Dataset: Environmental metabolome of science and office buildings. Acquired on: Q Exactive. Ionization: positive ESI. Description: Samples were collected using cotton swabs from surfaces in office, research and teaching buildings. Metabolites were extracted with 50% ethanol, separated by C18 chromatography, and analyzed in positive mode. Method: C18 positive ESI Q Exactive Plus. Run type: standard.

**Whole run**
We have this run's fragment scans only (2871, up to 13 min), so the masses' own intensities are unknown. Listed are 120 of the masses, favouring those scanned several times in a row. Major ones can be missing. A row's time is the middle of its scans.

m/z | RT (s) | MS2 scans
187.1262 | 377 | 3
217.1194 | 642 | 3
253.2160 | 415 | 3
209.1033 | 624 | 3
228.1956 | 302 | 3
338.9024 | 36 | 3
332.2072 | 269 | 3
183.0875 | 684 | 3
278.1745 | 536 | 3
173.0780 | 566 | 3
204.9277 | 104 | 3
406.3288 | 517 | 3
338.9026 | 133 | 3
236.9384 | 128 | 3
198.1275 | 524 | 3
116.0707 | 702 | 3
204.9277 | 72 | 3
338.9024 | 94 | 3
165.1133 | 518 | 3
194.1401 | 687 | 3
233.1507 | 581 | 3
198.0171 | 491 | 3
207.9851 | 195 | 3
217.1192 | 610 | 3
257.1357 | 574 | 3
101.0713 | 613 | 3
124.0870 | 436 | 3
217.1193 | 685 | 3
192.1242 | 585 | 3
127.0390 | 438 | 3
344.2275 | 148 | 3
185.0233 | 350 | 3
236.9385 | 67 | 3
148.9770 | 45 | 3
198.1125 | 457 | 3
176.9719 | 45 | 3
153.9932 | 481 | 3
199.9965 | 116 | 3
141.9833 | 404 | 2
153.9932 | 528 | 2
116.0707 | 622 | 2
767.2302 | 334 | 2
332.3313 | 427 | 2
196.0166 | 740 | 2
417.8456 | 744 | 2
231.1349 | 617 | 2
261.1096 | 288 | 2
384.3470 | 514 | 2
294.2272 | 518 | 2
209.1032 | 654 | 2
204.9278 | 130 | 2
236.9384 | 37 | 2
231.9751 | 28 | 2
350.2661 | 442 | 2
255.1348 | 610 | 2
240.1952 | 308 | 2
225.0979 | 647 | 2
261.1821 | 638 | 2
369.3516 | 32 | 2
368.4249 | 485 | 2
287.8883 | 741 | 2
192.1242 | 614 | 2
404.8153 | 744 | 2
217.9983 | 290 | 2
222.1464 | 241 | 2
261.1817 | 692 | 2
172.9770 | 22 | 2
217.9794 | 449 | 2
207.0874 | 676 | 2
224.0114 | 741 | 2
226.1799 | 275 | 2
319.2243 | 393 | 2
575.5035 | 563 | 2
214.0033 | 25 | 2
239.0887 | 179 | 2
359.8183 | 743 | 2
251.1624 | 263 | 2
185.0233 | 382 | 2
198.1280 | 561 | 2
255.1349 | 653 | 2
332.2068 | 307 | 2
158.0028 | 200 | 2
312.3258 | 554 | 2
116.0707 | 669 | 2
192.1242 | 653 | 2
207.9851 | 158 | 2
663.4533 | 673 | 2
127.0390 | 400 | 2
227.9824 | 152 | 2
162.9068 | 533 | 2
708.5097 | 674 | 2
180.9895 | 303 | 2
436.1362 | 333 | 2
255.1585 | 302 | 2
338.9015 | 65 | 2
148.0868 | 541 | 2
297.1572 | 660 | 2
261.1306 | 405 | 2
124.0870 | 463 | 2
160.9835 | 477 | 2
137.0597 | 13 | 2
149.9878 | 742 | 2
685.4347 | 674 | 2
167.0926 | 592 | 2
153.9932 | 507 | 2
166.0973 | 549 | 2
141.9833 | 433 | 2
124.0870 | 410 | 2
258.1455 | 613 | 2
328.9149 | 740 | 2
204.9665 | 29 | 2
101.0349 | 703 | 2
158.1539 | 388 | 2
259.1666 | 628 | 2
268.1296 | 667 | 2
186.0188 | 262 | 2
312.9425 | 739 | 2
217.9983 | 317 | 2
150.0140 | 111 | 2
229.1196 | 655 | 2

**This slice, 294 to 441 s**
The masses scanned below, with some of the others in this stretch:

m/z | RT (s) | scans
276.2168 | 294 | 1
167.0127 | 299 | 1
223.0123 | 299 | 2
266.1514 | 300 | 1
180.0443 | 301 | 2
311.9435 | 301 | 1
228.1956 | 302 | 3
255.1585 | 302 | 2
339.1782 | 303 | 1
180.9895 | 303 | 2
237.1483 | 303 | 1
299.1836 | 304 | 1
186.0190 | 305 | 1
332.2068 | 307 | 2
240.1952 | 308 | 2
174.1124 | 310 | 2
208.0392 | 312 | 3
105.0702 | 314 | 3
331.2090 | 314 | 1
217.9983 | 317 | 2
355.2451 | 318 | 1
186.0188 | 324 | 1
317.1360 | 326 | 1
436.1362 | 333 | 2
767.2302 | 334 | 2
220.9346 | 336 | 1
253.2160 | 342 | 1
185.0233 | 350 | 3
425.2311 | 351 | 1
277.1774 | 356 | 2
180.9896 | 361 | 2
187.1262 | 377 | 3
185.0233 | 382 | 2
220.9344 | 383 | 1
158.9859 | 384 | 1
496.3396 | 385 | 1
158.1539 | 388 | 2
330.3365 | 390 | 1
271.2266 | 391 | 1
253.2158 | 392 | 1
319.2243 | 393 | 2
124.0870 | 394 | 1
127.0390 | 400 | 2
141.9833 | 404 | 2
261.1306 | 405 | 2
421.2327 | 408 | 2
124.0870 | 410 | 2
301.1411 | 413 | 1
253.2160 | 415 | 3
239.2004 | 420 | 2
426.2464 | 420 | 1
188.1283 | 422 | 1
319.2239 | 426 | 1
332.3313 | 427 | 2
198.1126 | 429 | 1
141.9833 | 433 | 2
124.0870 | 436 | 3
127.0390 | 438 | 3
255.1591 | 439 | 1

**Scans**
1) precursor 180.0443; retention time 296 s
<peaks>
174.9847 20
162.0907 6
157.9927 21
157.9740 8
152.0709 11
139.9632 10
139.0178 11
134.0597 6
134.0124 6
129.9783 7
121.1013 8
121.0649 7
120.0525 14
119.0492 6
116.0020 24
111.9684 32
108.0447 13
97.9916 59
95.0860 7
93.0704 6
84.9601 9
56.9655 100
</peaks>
Probably not a sample metabolite as such: calcium adduct ion, CaC6H10N3O+. Confidence 0.52.

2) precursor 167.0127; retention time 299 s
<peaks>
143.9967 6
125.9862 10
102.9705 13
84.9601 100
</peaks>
Reads as inorganic or metal-containing ion. Confidence 0.80.

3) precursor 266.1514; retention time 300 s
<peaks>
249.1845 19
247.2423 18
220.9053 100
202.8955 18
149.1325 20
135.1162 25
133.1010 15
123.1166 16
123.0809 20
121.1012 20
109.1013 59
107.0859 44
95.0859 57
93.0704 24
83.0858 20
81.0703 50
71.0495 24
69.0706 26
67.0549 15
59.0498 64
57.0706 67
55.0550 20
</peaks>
The ion is C13H25KNO2+. This ion alone may not settle the call. Confidence 0.91.
Assigned peaks:
- 149.1325 C11H17+
- 135.1162 C10H15+
- 133.1010 C10H13+
- 123.1166 C9H15+ loss of C4H10KNO2
- 123.0809 C8H11O+
- 121.1012 C9H13+
- 109.1013 C8H13+ loss of C5H12KNO2
- 107.0859 C8H11+
- 95.0859 C7H11+ loss of C6H14KNO2
- 93.0704 C7H9+
- 83.0858 C6H11+ loss of C7H14KNO2
- 81.0703 C6H9+ loss of C7H16KNO2
- 71.0495 C4H7O+ loss of C9H18KNO
- 69.0706 C5H9+ loss of C8H16KNO2
- 67.0549 C5H7+ loss of C8H18KNO2
- 59.0498 C3H7O+
- 57.0706 C4H9+
- 55.0550 C4H7+

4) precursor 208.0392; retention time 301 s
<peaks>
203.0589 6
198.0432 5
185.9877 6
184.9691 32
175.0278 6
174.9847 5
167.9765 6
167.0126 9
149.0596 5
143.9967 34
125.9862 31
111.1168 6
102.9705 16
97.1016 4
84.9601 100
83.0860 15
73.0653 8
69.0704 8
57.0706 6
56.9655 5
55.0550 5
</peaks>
Probably not a sample metabolite as such: calcium adduct ion, CaC7H10N3O2+. Confidence 0.66.

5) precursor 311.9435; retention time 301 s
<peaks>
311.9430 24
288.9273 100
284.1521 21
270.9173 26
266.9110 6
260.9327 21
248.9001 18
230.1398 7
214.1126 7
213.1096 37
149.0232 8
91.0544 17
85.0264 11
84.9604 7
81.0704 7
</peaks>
Reads as inorganic or metal-containing ion. Confidence 0.80.

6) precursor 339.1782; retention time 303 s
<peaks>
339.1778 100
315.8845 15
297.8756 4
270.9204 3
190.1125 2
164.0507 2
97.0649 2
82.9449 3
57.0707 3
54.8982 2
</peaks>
The ion is C16H28NaO6+. This ion alone may not settle the call.

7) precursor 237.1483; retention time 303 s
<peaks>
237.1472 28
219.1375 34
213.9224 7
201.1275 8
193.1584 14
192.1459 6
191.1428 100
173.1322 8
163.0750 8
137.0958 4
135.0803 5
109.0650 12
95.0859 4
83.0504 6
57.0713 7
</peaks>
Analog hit: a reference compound | CC(C(=O)O)=C1CCC2(C)CCC(O)C(C)C2C1=O | [M+H]+ | delta -30.0106 | -CH2O. Ion C14H21O3+, neutral C14H20O3. The scaffold is a hypothesis.
Assigned peaks:
- 237.1472 C14H21O3+ precursor
- 219.1375 C14H19O2+ loss of H2O
- 201.1275 C14H17O+ loss of 2 H2O
- 193.1584 C13H21O+ loss of CO2
- 191.1428 C13H19O+ loss of CH2O2
- 173.1322 C13H17+ loss of CH2O2 + H2O
- 137.0958 C9H13O+ loss of C5H8O2
- 109.0650 C7H9O+ loss of C7H12O2
- 95.0859 C7H11+ loss of C7H10O3

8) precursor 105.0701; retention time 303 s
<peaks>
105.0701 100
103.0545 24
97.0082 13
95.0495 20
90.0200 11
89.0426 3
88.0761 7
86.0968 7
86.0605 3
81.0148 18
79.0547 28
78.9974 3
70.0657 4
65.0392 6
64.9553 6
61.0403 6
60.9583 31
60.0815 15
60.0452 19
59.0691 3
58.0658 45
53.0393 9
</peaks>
By mass alone: 103.0545 C8H7+, 79.0547 C6H7+, 65.0392 C5H5+, 53.0393 C4H5+.

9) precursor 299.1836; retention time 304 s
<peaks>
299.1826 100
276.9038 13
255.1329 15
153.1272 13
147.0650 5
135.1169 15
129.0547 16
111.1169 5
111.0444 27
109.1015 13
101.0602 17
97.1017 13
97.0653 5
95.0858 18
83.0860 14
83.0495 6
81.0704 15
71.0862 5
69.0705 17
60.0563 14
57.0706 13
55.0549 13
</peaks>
Mass differences fit C6H10O4 to 153.1272. By mass alone: 135.1169 C10H15+, 129.0547 C6H9O3+, 111.1169 C8H15+, 109.1015 C8H13+, 101.0602 C5H9O2+, 97.1017 C7H13+, 97.0653 C6H9O+, 95.0858 C7H11+, 83.0860 C6H11+, 83.0495 C5H7O+, 81.0704 C6H9+, 71.0862 C5H11+, 69.0705 C5H9+, 57.0706 C4H9+, 55.0549 C4H7+.

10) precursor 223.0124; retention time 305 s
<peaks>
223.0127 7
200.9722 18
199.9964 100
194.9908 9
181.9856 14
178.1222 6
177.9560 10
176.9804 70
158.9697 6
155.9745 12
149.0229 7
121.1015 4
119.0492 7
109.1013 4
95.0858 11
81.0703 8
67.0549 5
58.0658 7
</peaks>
By mass alone: 58.0658 C3H8N+.

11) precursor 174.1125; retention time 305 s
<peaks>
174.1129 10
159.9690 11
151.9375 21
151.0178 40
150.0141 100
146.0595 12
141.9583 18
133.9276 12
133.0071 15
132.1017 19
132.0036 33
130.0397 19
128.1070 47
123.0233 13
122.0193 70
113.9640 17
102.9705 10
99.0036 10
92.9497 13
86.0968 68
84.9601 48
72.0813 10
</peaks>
Ion C8H16NO3+, likely [M+H]+ of C8H15NO3; structure open. Some main peaks are unassigned, so the spectrum may be mixed.

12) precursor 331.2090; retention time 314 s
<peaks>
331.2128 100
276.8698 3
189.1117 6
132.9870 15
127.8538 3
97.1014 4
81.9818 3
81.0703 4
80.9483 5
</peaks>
By mass alone: 97.1014 C7H13+, 81.0703 C6H9+.

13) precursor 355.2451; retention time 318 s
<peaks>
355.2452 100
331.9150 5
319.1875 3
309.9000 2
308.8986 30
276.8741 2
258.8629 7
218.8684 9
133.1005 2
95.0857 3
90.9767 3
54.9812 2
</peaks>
The ion is C18H36NaO5+. This ion alone may not settle the call.

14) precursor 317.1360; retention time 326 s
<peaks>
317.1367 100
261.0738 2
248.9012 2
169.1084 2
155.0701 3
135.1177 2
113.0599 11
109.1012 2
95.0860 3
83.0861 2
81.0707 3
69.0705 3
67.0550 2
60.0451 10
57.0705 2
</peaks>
Mass differences fit C4H8 to 261.0738. By mass alone: 169.1084 C7H13N4O+, 135.1177 C10H15+, 113.0599 C6H9O2+, 109.1012 C8H13+, 95.0860 C7H11+, 83.0861 C6H11+, 81.0707 C6H9+, 69.0705 C5H9+, 67.0550 C5H7+, 60.0451 C2H6NO+, 57.0705 C4H9+. Candidate ion formulas, none certain: C14H17N6O3+, score 0.20.

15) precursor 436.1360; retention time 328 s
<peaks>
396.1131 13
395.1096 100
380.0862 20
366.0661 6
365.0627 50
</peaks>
The ion is C22H23NNaO7+. This ion alone may not settle the call. Confidence 0.92.
Assigned peaks:
- 395.1096 C20H20NaO7+ loss of C2H3N
- 380.0862 C19H17NaO7+•
- 365.0627 C18H14NaO7+ loss of C4H9N

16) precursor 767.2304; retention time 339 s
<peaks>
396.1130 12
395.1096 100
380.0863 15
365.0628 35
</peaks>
The ion is C40H40NaO14+. Confidence 1.00. Class: Flavonoids.
Assigned peaks:
- 395.1096 C20H20NaO7+
- 380.0863 C19H17NaO7+•
- 365.0628 C18H14NaO7+

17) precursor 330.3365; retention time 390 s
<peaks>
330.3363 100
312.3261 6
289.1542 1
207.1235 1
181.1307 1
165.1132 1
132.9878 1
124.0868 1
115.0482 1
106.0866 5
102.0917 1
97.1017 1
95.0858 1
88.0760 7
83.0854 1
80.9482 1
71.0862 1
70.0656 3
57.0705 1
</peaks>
The ion is C20H44NO2+. Confidence 1.00.
Assigned peaks:
- 330.3363 C20H44NO2+ precursor
- 312.3261 C20H42NO+ loss of H2O
- 97.1017 C7H13+
- 95.0858 C7H11+
- 83.0854 C6H11+
- 71.0862 C5H11+
- 57.0705 C4H9+

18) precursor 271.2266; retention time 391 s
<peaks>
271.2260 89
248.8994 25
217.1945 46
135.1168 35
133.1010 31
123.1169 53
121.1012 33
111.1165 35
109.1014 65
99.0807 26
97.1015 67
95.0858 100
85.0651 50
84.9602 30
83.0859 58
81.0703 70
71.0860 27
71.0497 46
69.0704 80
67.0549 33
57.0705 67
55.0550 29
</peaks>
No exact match. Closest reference: MG 18:1 ([M+H-H2O]+ 339.2894), shifted by -68.0626 (-C5H8). Ion formula C16H31O3+. The link is tentative.
Assigned peaks:
- 271.2260 C16H31O3+ precursor
- 135.1168 C10H15+
- 133.1010 C10H13+
- 123.1169 C9H15+ loss of C7H16O3
- 121.1012 C9H13+
- 111.1165 C8H15+ loss of C8H16O3
- 109.1014 C8H13+ loss of C8H18O3
- 99.0807 C6H11O+ loss of C10H20O2
- 97.1015 C7H13+ loss of C9H18O3
- 95.0858 C7H11+ loss of C9H20O3
- 85.0651 C5H9O+ loss of C11H22O2
- 83.0859 C6H11+ loss of C10H20O3
- 81.0703 C6H9+ loss of C10H22O3
- 71.0860 C5H11+
- 71.0497 C4H7O+
- 69.0704 C5H9+
- 67.0549 C5H7+
- 57.0705 C4H9+
- 55.0550 C4H7+

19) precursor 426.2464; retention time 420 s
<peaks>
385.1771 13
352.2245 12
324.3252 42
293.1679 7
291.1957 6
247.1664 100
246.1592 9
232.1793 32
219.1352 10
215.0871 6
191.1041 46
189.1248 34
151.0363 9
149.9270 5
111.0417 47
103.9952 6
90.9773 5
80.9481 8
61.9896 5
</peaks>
Candidate ion formulas, none certain: C20H37NNaO7+, score 0.36.

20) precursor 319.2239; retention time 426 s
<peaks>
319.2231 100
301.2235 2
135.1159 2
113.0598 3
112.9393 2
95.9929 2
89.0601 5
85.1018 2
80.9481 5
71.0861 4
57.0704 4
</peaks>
The ion is C18H32NaO3+. This ion alone may not settle the call. Confidence 0.97.
Assigned peaks:
- 319.2231 C18H32NaO3+ precursor
- 113.0598 C6H9O2+
- 85.1018 C6H13+
- 71.0861 C5H11+
- 57.0704 C4H9+

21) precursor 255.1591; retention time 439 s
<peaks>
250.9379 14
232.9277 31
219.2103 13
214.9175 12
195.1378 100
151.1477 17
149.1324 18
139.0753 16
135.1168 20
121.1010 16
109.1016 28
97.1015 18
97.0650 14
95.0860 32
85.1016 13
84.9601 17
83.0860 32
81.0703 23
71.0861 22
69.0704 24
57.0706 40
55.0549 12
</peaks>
Ion C14H23O4+, likely [M+H]+ of C14H22O4; structure open. Confidence 0.76.
Assigned peaks:
- 195.1378 C12H19O2+ loss of C2H4O2
- 151.1477 C11H19+ loss of C3H4O4
- 149.1324 C11H17+ loss of C3H6O4
- 139.0753 C8H11O2+ loss of C6H12O2
- 135.1168 C10H15+ loss of C4H8O4
- 121.1010 C9H13+ loss of C5H10O4
- 109.1016 C8H13+ loss of C6H10O4
- 97.1015 C7H13+ loss of C7H10O4
- 97.0650 C6H9O+ loss of C8H14O3
- 95.0860 C7H11+ loss of C7H12O4
- 85.1016 C6H13+ loss of C8H10O4
- 83.0860 C6H11+ loss of C8H12O4
- 81.0703 C6H9+ loss of C8H14O4
- 71.0861 C5H11+ loss of C9H12O4
- 69.0704 C5H9+ loss of C9H14O4
- 57.0706 C4H9+ loss of C10H14O4
- 55.0549 C4H7+

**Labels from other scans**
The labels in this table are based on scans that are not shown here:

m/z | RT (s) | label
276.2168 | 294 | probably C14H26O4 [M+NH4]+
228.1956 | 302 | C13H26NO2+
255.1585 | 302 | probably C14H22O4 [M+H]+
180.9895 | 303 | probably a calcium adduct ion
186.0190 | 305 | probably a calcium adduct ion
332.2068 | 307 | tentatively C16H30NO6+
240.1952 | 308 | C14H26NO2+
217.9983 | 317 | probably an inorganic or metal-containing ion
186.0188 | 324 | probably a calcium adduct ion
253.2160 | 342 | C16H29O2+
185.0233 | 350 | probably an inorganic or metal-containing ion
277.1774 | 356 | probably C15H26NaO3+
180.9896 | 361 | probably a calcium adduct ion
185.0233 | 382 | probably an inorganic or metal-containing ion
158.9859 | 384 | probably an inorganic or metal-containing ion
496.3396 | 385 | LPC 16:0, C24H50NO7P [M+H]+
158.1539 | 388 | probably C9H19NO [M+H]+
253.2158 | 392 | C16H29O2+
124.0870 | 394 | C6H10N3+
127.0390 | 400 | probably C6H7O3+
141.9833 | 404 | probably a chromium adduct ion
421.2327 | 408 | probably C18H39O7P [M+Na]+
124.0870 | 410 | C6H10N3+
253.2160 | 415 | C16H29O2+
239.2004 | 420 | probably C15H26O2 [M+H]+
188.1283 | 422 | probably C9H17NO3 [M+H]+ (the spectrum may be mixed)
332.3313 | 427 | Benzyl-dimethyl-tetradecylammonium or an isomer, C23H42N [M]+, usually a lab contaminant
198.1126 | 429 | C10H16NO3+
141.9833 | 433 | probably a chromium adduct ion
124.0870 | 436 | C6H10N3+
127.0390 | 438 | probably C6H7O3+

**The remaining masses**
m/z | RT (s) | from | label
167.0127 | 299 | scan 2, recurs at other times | probably an inorganic or metal-containing ion (perhaps background, or a peak's tail)
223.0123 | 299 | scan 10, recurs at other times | unlabelled (perhaps background, or a peak's tail)
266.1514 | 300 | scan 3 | probably C13H25KNO2+
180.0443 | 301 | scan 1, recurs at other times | probably a calcium adduct ion (perhaps background, or a peak's tail)
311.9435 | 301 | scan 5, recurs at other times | probably an inorganic or metal-containing ion (perhaps background, or a peak's tail)
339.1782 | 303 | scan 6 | probably C16H28NaO6+
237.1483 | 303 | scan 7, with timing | probably [M+H-H2O]+ of the molecule that gives 255.1585 (C14H22O4)
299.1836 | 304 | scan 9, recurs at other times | unlabelled (perhaps background, or a peak's tail)
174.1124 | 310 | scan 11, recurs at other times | probably C8H15NO3 [M+H]+ (the spectrum may be mixed) (perhaps background, or a peak's tail)
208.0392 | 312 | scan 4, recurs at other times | probably a calcium adduct ion (perhaps background, or a peak's tail)
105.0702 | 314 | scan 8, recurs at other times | unlabelled (perhaps background, or a peak's tail)
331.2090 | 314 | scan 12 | unlabelled
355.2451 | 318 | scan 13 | probably C18H36NaO5+
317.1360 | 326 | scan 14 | unlabelled
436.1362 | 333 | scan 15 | probably C22H23NNaO7+
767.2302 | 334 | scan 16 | C40H40NaO14+
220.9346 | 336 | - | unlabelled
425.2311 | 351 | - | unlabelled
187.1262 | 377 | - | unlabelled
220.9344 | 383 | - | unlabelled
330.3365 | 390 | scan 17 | C20H44NO2+
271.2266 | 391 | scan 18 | C16H31O3+
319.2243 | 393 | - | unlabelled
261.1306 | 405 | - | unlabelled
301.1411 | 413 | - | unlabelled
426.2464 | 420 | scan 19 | unlabelled
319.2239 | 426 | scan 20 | probably C18H32NaO3+
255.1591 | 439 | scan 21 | probably C14H22O4 [M+H]+

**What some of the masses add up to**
- At 302 s, 2 masses probably come from one molecule, C14H22O4: 255.1585 [M+H]+ and 237.1483 [M+H-H2O]+.